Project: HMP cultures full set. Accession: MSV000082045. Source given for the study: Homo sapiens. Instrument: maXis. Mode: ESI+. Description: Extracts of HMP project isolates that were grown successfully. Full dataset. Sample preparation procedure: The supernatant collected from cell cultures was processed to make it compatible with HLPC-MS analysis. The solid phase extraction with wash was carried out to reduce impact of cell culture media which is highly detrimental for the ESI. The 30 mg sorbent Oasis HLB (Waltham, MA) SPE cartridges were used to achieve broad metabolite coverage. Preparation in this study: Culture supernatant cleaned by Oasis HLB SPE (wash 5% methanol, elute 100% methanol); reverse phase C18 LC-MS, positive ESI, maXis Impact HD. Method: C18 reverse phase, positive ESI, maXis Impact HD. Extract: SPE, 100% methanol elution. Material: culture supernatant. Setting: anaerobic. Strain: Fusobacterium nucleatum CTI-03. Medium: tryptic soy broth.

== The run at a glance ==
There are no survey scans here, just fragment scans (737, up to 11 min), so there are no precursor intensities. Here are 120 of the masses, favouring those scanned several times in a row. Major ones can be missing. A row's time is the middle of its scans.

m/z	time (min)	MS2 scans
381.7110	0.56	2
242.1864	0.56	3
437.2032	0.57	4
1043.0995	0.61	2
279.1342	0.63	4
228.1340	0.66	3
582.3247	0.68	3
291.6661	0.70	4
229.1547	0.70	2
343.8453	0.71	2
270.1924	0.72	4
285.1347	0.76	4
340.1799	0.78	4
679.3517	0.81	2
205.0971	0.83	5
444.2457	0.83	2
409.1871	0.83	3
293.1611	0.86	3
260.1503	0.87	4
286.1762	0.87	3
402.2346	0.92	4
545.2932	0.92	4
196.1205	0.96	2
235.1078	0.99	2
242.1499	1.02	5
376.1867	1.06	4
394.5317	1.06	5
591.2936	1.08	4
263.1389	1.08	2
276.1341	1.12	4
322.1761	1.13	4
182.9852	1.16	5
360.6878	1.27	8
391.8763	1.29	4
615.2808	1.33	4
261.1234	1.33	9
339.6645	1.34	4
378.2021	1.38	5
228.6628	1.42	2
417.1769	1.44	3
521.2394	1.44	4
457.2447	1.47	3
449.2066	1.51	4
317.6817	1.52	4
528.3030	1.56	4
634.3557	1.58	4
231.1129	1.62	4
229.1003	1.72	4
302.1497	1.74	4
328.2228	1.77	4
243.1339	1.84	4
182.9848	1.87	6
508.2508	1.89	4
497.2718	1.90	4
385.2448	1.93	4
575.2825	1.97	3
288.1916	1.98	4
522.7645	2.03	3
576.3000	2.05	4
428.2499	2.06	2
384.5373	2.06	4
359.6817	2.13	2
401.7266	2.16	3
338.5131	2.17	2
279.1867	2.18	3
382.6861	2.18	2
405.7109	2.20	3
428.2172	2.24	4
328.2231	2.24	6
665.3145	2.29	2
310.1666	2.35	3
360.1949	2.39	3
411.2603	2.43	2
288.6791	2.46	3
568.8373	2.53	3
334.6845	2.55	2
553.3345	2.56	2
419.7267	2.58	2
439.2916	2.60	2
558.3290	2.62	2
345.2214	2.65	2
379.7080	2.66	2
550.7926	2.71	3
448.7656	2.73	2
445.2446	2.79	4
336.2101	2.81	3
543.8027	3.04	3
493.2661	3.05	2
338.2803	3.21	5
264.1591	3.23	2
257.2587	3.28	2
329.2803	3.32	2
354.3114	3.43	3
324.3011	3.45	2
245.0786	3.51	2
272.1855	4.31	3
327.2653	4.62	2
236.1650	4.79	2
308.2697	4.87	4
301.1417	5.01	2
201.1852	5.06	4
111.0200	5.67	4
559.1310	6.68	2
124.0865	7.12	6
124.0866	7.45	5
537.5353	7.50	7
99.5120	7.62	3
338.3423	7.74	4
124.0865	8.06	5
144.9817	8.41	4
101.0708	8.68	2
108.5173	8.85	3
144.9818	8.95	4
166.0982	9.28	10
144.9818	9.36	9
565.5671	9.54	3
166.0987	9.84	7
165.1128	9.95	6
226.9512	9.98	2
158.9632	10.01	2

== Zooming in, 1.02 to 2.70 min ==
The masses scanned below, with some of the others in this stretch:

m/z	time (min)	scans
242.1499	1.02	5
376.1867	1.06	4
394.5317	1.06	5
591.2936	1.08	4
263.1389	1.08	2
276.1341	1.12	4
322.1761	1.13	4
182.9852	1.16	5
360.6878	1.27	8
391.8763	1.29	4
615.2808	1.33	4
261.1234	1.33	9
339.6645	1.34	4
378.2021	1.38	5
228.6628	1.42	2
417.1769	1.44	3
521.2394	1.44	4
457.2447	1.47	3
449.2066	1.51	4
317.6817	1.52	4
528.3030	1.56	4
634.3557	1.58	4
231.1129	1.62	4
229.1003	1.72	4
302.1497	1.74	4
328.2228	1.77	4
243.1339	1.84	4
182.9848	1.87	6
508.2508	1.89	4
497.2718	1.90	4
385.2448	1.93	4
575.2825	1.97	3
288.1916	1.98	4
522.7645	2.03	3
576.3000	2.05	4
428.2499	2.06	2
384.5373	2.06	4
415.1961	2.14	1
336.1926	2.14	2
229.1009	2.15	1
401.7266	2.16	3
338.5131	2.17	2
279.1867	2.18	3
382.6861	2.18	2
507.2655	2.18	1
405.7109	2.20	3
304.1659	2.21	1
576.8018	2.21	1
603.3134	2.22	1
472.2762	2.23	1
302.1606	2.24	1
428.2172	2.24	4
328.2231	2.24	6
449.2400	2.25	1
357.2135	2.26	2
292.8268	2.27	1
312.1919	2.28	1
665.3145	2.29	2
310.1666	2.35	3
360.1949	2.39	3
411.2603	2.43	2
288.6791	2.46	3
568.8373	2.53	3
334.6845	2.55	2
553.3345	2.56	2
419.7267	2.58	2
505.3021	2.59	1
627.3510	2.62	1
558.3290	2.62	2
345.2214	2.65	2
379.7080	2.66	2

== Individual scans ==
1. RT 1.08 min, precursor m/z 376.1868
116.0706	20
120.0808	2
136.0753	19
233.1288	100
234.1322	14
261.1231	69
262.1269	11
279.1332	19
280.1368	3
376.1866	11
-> Likely Pro-Tyr-Pro, O=C(NC(Cc1ccc(O)cc1)C(=O)N1CCCC1C(=O)O)C1CCCN1 or a close isomer (C19H25N3O5, [M+H]+).
Peak formulas, by exact mass: 116.0706: C5H10NO2+; 136.0753: C8H10NO+; 233.1288: C13H17N2O2+; 261.1231: C14H17N2O3+; 279.1332: C14H19N2O4+ (C5H7NO lost); 376.1866: C19H26N3O5+ precursor

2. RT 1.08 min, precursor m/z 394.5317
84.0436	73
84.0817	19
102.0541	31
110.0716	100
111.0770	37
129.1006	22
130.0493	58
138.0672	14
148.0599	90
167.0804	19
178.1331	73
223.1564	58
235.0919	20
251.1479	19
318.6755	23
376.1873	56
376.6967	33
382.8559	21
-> Small ions: 130.0493 C5H8NO3+, 102.0541 C4H8NO2+, 84.0817 C5H10N+. Commonly read as 84.0817 (lysine or pipecolate immonium), though other structures fit. No confident formula. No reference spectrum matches.

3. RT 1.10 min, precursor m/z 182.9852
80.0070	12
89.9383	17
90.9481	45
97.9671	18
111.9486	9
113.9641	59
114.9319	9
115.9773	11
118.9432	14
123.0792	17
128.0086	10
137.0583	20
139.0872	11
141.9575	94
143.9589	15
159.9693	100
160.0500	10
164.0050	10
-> Reads as inorganic or metal-containing ion. A better scan would help confirm this.

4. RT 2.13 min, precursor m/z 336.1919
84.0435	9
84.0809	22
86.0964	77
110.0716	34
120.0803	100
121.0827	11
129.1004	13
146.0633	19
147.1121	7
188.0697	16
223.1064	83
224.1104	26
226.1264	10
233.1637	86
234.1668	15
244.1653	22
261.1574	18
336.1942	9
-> Tentatively Leu-Phe-Gly, CC(C)CC(N)C(=O)NC(Cc1ccccc1)C(=O)NCC(=O)O or a related isomer (C17H25N3O4, [M+H]+). Likely class: Polypeptides.
Chance of each structure for C17H25N3O4 [M+H]+: Leu-Phe-Gly, CC(C)CC(N)C(=O)NC(Cc1ccccc1)C(=O)NCC(=O)O: 38%; Ile-Phe-Gly, CCC(C)C(N)C(=O)NC(Cc1ccccc1)C(=O)NCC(=O)O: 7%; none of these: 55%
Peak formulas, by exact mass: 84.0435: C4H6NO+; 84.0809: C5H10N+; 86.0964: C5H12N+; 110.0716: C5H8N3+; 120.0803: C8H10N+; 147.1121: C6H15N2O2+; 188.0697: C11H10NO2+; 223.1064: C11H15N2O3+; 233.1637: C14H21N2O+; 244.1653: C11H22N3O3+ (C6H4O lost); 261.1574: C15H21N2O2+ (C2H5NO2 lost); 336.1942: C17H26N3O4+ precursor

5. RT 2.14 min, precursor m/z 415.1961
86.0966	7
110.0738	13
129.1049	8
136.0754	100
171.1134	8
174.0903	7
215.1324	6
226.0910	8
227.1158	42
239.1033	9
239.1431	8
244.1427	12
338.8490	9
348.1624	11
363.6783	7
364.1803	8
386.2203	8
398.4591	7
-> Likely formula C21H26N4O5 ([M+H]+, ion C21H27N4O5+). A better scan would help confirm this.
Peak formulas, by exact mass: 86.0966: C5H12N+; 136.0754: C8H10NO+; 171.1134: C8H15N2O2+; 174.0903: C11H12NO+; 227.1158: C14H15N2O+; 239.1033: C11H15N2O4+; 239.1431: C17H19O+; 244.1427: C14H18N3O+

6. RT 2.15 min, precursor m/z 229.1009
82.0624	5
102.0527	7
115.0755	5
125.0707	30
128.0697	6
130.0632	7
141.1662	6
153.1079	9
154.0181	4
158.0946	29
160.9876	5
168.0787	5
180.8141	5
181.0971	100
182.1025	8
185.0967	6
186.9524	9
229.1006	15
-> Likely formula C10H16N2O2S ([M+H]+, ion C10H17N2O2S+). Likely class: Carboxylic acids and derivatives. A better scan would help confirm this.
Chance of each structure for C10H16N2O2S [M+H]+: cyclo(methionylpropyl), CSCCC1NC(=O)C2CCCN2C1=O: 20%; none of these: 80%
Peak formulas, by exact mass: 115.0755: C6H11O2+; 125.0707: C6H9N2O+; 128.0697: C6H10NO2+; 181.0971: C9H13N2O2+ (CH4S lost); 229.1006: C10H17N2O2S+ precursor

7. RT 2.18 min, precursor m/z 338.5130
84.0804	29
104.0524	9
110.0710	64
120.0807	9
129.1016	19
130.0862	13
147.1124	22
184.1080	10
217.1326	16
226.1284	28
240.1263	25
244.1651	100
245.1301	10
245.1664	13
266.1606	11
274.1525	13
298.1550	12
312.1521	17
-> Small ions: 120.0807 C8H10N+, 84.0804 C5H10N+. Commonly read as 84.0804 (lysine or pipecolate immonium), though other structures fit. No confident formula. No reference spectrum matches.

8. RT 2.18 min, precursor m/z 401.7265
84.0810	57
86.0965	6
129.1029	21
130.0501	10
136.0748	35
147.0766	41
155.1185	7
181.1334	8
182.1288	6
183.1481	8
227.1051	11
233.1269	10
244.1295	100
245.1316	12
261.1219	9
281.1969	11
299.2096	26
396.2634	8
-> Small ions: 155.1185 C8H15N2O+, 130.0501 C5H8NO3+, 129.1029 C6H13N2O+, 86.0965 C5H12N+, 84.0810 C5H10N+. Commonly read as 84.0810 (lysine or pipecolate immonium), though other structures fit. No confident formula. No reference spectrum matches.

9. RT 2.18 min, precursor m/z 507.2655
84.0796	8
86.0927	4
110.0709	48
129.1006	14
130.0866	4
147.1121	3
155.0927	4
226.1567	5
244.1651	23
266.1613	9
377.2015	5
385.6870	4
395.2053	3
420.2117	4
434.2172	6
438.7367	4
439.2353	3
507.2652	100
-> Small ions: 130.0866 C6H12NO2+, 84.0796 C5H10N+. Commonly read as 84.0796 (lysine or pipecolate immonium), though other structures fit. No confident formula. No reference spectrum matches.

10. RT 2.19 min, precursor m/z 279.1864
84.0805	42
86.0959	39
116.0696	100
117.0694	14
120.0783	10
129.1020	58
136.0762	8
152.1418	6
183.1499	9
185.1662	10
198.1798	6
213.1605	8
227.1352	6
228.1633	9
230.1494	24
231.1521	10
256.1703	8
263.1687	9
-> Ion formula probably C19H23N2+. A better scan would help confirm this. Much of the strong signal is not assigned to this ion.

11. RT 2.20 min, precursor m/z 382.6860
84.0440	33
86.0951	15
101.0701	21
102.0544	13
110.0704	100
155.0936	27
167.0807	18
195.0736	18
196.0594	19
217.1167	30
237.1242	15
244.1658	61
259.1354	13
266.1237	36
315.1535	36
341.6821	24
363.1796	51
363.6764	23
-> Small ions: 102.0544 C4H8NO2+, 101.0701 C4H9N2O+, 86.0951 C5H12N+, 84.0440 C4H6NO+. Commonly read as 84.0440 (glutamate or glutamine fragment), though other structures fit. No confident formula. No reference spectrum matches.

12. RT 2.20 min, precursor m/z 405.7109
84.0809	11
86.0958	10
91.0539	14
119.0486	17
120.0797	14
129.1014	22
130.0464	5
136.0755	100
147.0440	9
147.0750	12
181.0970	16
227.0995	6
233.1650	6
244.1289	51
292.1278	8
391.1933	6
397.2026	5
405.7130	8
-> Small ions: 147.0750 C5H11N2O3+, 91.0539 C7H7+, 86.0958 C5H12N+, 84.0809 C5H10N+. No confident formula. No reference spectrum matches.

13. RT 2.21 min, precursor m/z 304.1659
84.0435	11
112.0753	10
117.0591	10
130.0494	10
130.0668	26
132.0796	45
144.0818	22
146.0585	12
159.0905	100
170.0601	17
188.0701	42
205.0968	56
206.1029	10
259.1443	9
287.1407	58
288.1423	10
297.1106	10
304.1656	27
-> Tentatively tryptophylvaline, CC(C)C(NC(=O)C(N)Cc1c[nH]c2ccccc12)C(=O)O or a related isomer (C16H21N3O3, [M+H]+). Likely class: Carboxylic acids and derivatives.
Peak formulas, by exact mass: 84.0435: C4H6NO+; 112.0753: C6H10NO+; 130.0494: C5H8NO3+; 132.0796: C9H10N+; 146.0585: C9H8NO+; 159.0905: C10H11N2+; 170.0601: C11H8NO+; 188.0701: C11H10NO2+; 205.0968: C11H13N2O2+ (C5H9NO lost); 259.1443: C15H19N2O2+ (CH3NO lost); 304.1656: C16H22N3O3+ precursor

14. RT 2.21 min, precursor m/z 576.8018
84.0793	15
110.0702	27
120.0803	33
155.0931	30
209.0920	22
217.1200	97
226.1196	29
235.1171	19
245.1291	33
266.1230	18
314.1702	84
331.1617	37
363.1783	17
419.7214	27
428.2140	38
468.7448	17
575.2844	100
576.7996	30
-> Small ions: 120.0803 C8H10N+, 84.0793 C5H10N+. Commonly read as 120.0803 (phenylalanine immonium), 84.0793 (lysine or pipecolate immonium), though other structures fit. No confident formula. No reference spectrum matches.

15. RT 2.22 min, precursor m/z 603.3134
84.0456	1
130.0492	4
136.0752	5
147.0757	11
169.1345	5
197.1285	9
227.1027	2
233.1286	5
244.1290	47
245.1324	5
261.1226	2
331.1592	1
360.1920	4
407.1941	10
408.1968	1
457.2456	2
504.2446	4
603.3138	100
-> Likely CC(C)C(N)C(=O)N1CCCC1C(=O)NC(Cc1ccc(O)cc1)C(=O)N1CCCC1C(=O)NC(CCC(N)=O)C(=O)O or a close isomer (C29H42N6O8, [M+H]+). Likely class: Polypeptides.
Peak formulas, by exact mass: 130.0492: C5H8NO3+; 136.0752: C8H10NO+; 147.0757: C5H11N2O3+; 197.1285: C10H17N2O2+; 233.1286: C13H17N2O2+; 244.1290: C10H18N3O4+; 261.1226: C14H17N2O3+; 504.2446: C24H34N5O7+ (C5H9NO lost); 603.3138: C29H43N6O8+ precursor

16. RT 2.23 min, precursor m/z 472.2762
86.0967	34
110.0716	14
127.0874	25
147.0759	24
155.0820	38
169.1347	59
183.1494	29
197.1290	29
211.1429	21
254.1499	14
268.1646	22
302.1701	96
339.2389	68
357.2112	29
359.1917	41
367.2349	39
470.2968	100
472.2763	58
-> Likely formula C21H37N5O7 ([M+H]+, ion C21H38N5O7+).
Peak formulas, by exact mass: 86.0967: C5H12N+; 110.0716: C5H8N3+; 127.0874: C6H11N2O+; 147.0759: C5H11N2O3+; 155.0820: C7H11N2O2+; 183.1494: C10H19N2O+; 197.1290: C10H17N2O2+; 211.1429: C11H19N2O2+; 254.1499: C12H20N3O3+; 268.1646: C13H22N3O3+; 302.1701: C13H24N3O5+; 357.2112: C16H29N4O5+; 359.1917: C15H27N4O6+; 367.2349: C18H31N4O4+; 472.2763: C21H38N5O7+ precursor

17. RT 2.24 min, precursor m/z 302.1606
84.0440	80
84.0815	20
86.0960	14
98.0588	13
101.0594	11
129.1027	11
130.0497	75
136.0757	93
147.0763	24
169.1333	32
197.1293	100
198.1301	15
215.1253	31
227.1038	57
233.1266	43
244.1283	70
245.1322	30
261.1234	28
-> Small ions: 130.0497 C5H8NO3+, 129.1027 C6H13N2O+, 86.0960 C5H12N+, 84.0815 C5H10N+, 84.0440 C4H6NO+. Commonly read as 84.0815 (lysine or pipecolate immonium), 84.0440 (glutamate or glutamine fragment), though other structures fit. Candidate ion formulas, none certain: C15H20N5O2+, score 0.08. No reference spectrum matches.

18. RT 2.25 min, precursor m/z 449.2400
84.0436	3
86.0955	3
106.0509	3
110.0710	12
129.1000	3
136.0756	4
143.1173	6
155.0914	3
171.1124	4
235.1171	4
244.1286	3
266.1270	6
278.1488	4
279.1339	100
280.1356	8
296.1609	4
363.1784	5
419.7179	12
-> Likely formula C22H32N4O6 ([M+H]+, ion C22H33N4O6+).
Peak formulas, by exact mass: 110.0710: C5H8N3+; 136.0756: C8H10NO+; 143.1173: C7H15N2O+; 278.1488: C14H20N3O3+; 279.1339: C14H19N2O4+

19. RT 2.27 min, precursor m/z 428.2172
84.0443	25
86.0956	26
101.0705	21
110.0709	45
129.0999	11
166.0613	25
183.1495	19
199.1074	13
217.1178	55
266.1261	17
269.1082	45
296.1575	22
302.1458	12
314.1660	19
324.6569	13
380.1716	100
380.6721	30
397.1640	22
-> Small ions: 101.0705 C4H9N2O+, 86.0956 C5H12N+, 84.0443 C4H6NO+. Commonly read as 86.0956 (leucine or isoleucine immonium), 84.0443 (glutamate or glutamine fragment), though other structures fit. No confident formula. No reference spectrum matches.

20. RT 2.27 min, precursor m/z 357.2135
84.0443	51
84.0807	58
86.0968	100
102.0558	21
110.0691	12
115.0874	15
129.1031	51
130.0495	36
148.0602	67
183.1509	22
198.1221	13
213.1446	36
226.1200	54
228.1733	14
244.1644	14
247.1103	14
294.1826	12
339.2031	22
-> Likely formula C16H28N4O5 ([M+H]+, ion C16H29N4O5+).
Peak formulas, by exact mass: 84.0443: C4H6NO+; 84.0807: C5H10N+; 86.0968: C5H12N+; 102.0558: C4H8NO2+; 115.0874: C5H11N2O+; 129.1031: C6H13N2O+; 130.0495: C5H8NO3+; 148.0602: C5H10NO4+; 198.1221: C9H16N3O2+; 244.1644: C11H22N3O3+; 294.1826: C15H24N3O3+ (CH5NO2 lost); 339.2031: C16H27N4O4+ (H2O lost)

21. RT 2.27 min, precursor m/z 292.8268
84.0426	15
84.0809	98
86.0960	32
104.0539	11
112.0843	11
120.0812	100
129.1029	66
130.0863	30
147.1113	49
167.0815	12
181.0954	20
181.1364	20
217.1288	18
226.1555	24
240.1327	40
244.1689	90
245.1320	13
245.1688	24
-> Small ions: 86.0960 C5H12N+, 84.0809 C5H10N+. Commonly read as 86.0960 (leucine or isoleucine immonium), 84.0809 (lysine or pipecolate immonium), though other structures fit. No confident formula. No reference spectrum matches.

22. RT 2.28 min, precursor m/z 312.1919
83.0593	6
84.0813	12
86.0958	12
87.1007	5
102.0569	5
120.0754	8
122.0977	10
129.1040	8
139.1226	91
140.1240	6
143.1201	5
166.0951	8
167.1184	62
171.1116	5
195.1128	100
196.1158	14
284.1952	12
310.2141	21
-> Losses from the precursor: CO to 284.1952. Small ions: 167.1184 C9H15N2O+, 139.1226 C8H15N2+, 86.0958 C5H12N+, 84.0813 C5H10N+. Candidate ion formulas, none certain: C15H26N3O4+, score 0.43. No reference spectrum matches.

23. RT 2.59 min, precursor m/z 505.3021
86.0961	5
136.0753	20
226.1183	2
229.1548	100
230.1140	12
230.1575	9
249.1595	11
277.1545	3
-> Likely formula C26H40N4O6 ([M+H]+, ion C26H41N4O6+).
Peak formulas, by exact mass: 86.0961: C5H12N+; 136.0753: C8H10NO+; 229.1548: C11H21N2O3+; 249.1595: C14H21N2O2+

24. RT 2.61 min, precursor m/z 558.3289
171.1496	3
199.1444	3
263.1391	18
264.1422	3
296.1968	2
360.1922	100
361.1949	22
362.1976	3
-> Likely CC(C)C(N)C(=O)NC(C(=O)N1CCCC1C(=O)N1CCCC1C(=O)NC(Cc1ccccc1)C(=O)O)C(C)C or a close isomer (C29H43N5O6, [M+H]+).
Peak formulas, by exact mass: 263.1391: C14H19N2O3+; 360.1922: C19H26N3O4+

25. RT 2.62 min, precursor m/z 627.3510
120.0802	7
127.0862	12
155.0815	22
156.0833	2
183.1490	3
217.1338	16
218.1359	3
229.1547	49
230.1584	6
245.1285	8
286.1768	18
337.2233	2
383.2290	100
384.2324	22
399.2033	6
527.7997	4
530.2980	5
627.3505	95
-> Likely Isoleucine, L-prolyl-phenylalanyl-prolylglycyl-prolyl-, CCC(C)C(NC(=O)C1CCCN1C(=O)CNC(=O)C1CCCN1C(=O)C(Cc1ccccc1)NC(=O)C1CCCN1)C(=O)O or a close isomer (C32H46N6O7, [M+H]+). Likely class: Polypeptides.
Peak formulas, by exact mass: 120.0802: C8H10N+; 127.0862: C6H11N2O+; 155.0815: C7H11N2O2+; 217.1338: C13H17N2O+; 229.1547: C11H21N2O3+; 245.1285: C14H17N2O2+; 399.2033: C21H27N4O4+; 530.2980: C27H40N5O6+ (C5H7NO lost); 627.3505: C32H47N6O7+ precursor

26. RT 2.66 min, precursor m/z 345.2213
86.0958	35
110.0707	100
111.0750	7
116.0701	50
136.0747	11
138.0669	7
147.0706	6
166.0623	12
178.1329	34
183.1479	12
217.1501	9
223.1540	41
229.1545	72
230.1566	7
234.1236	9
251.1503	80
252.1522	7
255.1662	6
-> Small ions: 116.0701 C5H10NO2+, 86.0958 C5H12N+. Commonly read as 86.0958 (leucine or isoleucine immonium), though other structures fit. No confident formula. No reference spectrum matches.

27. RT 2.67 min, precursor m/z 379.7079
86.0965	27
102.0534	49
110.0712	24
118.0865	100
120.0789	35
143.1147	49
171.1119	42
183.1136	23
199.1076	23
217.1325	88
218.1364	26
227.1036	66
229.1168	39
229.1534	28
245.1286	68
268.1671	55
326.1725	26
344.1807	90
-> Small ions: 118.0865 C5H12NO2+, 102.0534 C4H8NO2+, 86.0965 C5H12N+. Commonly read as 86.0965 (leucine or isoleucine immonium), though other structures fit. No confident formula. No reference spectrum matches.

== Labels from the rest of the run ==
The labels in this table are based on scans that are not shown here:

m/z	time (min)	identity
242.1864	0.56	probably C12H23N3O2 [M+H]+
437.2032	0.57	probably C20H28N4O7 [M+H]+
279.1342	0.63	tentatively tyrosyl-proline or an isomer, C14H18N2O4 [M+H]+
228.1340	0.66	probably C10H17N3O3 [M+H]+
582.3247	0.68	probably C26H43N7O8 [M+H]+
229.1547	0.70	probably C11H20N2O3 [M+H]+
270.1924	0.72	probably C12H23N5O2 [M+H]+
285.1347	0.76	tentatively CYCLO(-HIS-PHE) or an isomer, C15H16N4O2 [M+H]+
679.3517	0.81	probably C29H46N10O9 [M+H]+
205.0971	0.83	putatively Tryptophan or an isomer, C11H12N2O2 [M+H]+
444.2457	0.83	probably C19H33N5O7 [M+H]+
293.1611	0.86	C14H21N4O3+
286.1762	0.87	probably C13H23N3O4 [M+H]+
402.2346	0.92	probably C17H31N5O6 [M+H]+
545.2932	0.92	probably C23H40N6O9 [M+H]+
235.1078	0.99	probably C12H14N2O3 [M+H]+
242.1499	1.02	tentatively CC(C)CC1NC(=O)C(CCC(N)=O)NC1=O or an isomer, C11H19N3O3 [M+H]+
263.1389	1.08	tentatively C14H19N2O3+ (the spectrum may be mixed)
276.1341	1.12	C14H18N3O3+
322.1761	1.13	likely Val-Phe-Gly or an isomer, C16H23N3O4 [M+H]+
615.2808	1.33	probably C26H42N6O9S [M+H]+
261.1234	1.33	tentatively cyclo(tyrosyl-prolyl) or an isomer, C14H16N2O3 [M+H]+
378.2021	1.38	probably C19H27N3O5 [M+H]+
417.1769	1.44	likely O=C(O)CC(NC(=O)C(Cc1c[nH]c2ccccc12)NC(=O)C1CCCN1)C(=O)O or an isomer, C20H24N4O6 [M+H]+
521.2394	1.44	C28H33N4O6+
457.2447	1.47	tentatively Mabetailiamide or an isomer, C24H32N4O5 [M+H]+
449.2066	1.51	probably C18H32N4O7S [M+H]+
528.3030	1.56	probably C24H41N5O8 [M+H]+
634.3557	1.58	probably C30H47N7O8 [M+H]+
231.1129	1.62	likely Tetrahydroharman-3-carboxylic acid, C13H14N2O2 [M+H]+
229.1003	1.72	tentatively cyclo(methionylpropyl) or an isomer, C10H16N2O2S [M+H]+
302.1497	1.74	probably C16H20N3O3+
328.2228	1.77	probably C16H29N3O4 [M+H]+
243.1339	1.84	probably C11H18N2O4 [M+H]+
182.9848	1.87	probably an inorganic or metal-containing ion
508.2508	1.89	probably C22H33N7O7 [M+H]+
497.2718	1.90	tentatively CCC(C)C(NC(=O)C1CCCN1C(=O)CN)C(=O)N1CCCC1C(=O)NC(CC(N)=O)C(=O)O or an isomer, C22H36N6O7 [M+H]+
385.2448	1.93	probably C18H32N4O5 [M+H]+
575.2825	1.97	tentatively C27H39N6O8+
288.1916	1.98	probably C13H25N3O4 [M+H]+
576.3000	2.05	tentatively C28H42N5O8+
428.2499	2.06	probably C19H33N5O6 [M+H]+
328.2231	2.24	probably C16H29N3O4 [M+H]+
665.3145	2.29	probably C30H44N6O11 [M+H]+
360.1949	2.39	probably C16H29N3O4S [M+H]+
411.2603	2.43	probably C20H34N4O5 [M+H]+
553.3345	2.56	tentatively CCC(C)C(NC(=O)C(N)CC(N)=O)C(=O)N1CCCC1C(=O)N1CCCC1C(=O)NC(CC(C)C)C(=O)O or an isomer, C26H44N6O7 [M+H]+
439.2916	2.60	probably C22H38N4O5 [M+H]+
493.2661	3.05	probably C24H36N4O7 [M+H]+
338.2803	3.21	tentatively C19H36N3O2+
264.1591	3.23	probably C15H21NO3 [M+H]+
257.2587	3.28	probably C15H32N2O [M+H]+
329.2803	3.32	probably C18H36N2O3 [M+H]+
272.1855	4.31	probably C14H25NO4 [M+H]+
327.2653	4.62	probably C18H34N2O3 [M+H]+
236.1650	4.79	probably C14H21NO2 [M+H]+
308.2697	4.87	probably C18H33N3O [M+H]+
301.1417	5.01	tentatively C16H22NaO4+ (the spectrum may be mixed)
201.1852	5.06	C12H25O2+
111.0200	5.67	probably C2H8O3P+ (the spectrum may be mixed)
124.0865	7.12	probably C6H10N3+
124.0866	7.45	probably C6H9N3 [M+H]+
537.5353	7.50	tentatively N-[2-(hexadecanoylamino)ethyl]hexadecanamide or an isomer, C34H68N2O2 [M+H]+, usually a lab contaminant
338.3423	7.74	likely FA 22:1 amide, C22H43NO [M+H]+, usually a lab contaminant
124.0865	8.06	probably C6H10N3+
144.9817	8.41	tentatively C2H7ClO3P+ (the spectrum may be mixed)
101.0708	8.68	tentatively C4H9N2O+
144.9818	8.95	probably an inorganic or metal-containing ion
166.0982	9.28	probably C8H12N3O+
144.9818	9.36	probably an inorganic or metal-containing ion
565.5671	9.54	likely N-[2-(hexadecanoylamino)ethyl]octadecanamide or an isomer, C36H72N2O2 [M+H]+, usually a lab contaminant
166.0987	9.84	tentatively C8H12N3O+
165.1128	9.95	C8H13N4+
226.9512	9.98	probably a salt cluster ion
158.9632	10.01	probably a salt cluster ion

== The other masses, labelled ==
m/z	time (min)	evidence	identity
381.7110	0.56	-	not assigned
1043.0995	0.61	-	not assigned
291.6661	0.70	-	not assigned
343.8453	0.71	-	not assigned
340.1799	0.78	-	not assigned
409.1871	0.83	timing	probably [2M+H]+ of the molecule that gives 205.0971 (putatively Tryptophan or an isomer)
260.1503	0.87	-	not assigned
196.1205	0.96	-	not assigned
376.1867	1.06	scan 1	likely Pro-Tyr-Pro or an isomer, C19H25N3O5 [M+H]+
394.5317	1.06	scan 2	not assigned
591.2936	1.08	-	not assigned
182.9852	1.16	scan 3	probably an inorganic or metal-containing ion
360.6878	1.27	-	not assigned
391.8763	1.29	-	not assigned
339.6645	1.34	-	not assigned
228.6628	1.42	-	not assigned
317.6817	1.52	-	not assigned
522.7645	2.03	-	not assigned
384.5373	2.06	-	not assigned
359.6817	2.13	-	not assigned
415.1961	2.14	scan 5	probably C21H26N4O5 [M+H]+
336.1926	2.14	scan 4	tentatively Leu-Phe-Gly or an isomer, C17H25N3O4 [M+H]+
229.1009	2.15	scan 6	probably C10H16N2O2S [M+H]+
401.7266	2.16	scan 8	not assigned
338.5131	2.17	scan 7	not assigned
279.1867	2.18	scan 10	tentatively C19H23N2+ (the spectrum may be mixed)
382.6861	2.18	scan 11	not assigned
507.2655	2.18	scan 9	not assigned
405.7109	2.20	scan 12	not assigned
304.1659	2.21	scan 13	tentatively tryptophylvaline or an isomer, C16H21N3O3 [M+H]+
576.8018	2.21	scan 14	not assigned
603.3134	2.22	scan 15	likely CC(C)C(N)C(=O)N1CCCC1C(=O)NC(Cc1ccc(O)cc1)C(=O)N1CCCC1C(=O)NC(CCC(N)=O)C(=O)O or an isomer, C29H42N6O8 [M+H]+
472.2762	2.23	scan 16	probably C21H37N5O7 [M+H]+
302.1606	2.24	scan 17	not assigned
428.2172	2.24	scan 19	not assigned
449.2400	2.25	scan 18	probably C22H32N4O6 [M+H]+
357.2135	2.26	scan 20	probably C16H28N4O5 [M+H]+
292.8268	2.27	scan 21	not assigned
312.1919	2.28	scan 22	not assigned
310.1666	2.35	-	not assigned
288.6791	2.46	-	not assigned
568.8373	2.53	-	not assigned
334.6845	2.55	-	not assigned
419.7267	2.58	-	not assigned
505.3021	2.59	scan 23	probably C26H40N4O6 [M+H]+
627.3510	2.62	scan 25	likely Isoleucine, L-prolyl-phenylalanyl-prolylglycyl-prolyl- or an isomer, C32H46N6O7 [M+H]+
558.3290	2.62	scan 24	likely CC(C)C(N)C(=O)NC(C(=O)N1CCCC1C(=O)N1CCCC1C(=O)NC(Cc1ccccc1)C(=O)O)C(C)C or an isomer, C29H43N5O6 [M+H]+
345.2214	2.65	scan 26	not assigned
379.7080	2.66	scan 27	not assigned
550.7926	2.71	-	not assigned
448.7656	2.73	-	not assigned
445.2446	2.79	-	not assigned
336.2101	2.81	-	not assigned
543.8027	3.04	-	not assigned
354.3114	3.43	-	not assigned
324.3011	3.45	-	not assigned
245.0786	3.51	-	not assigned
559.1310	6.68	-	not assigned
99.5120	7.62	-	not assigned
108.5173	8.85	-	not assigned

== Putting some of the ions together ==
- At 0.83 min, 2 masses probably come from one molecule, putatively Tryptophan or an isomer (C11H12N2O2): 205.0971 [M+H]+ and 409.1871 [2M+H]+.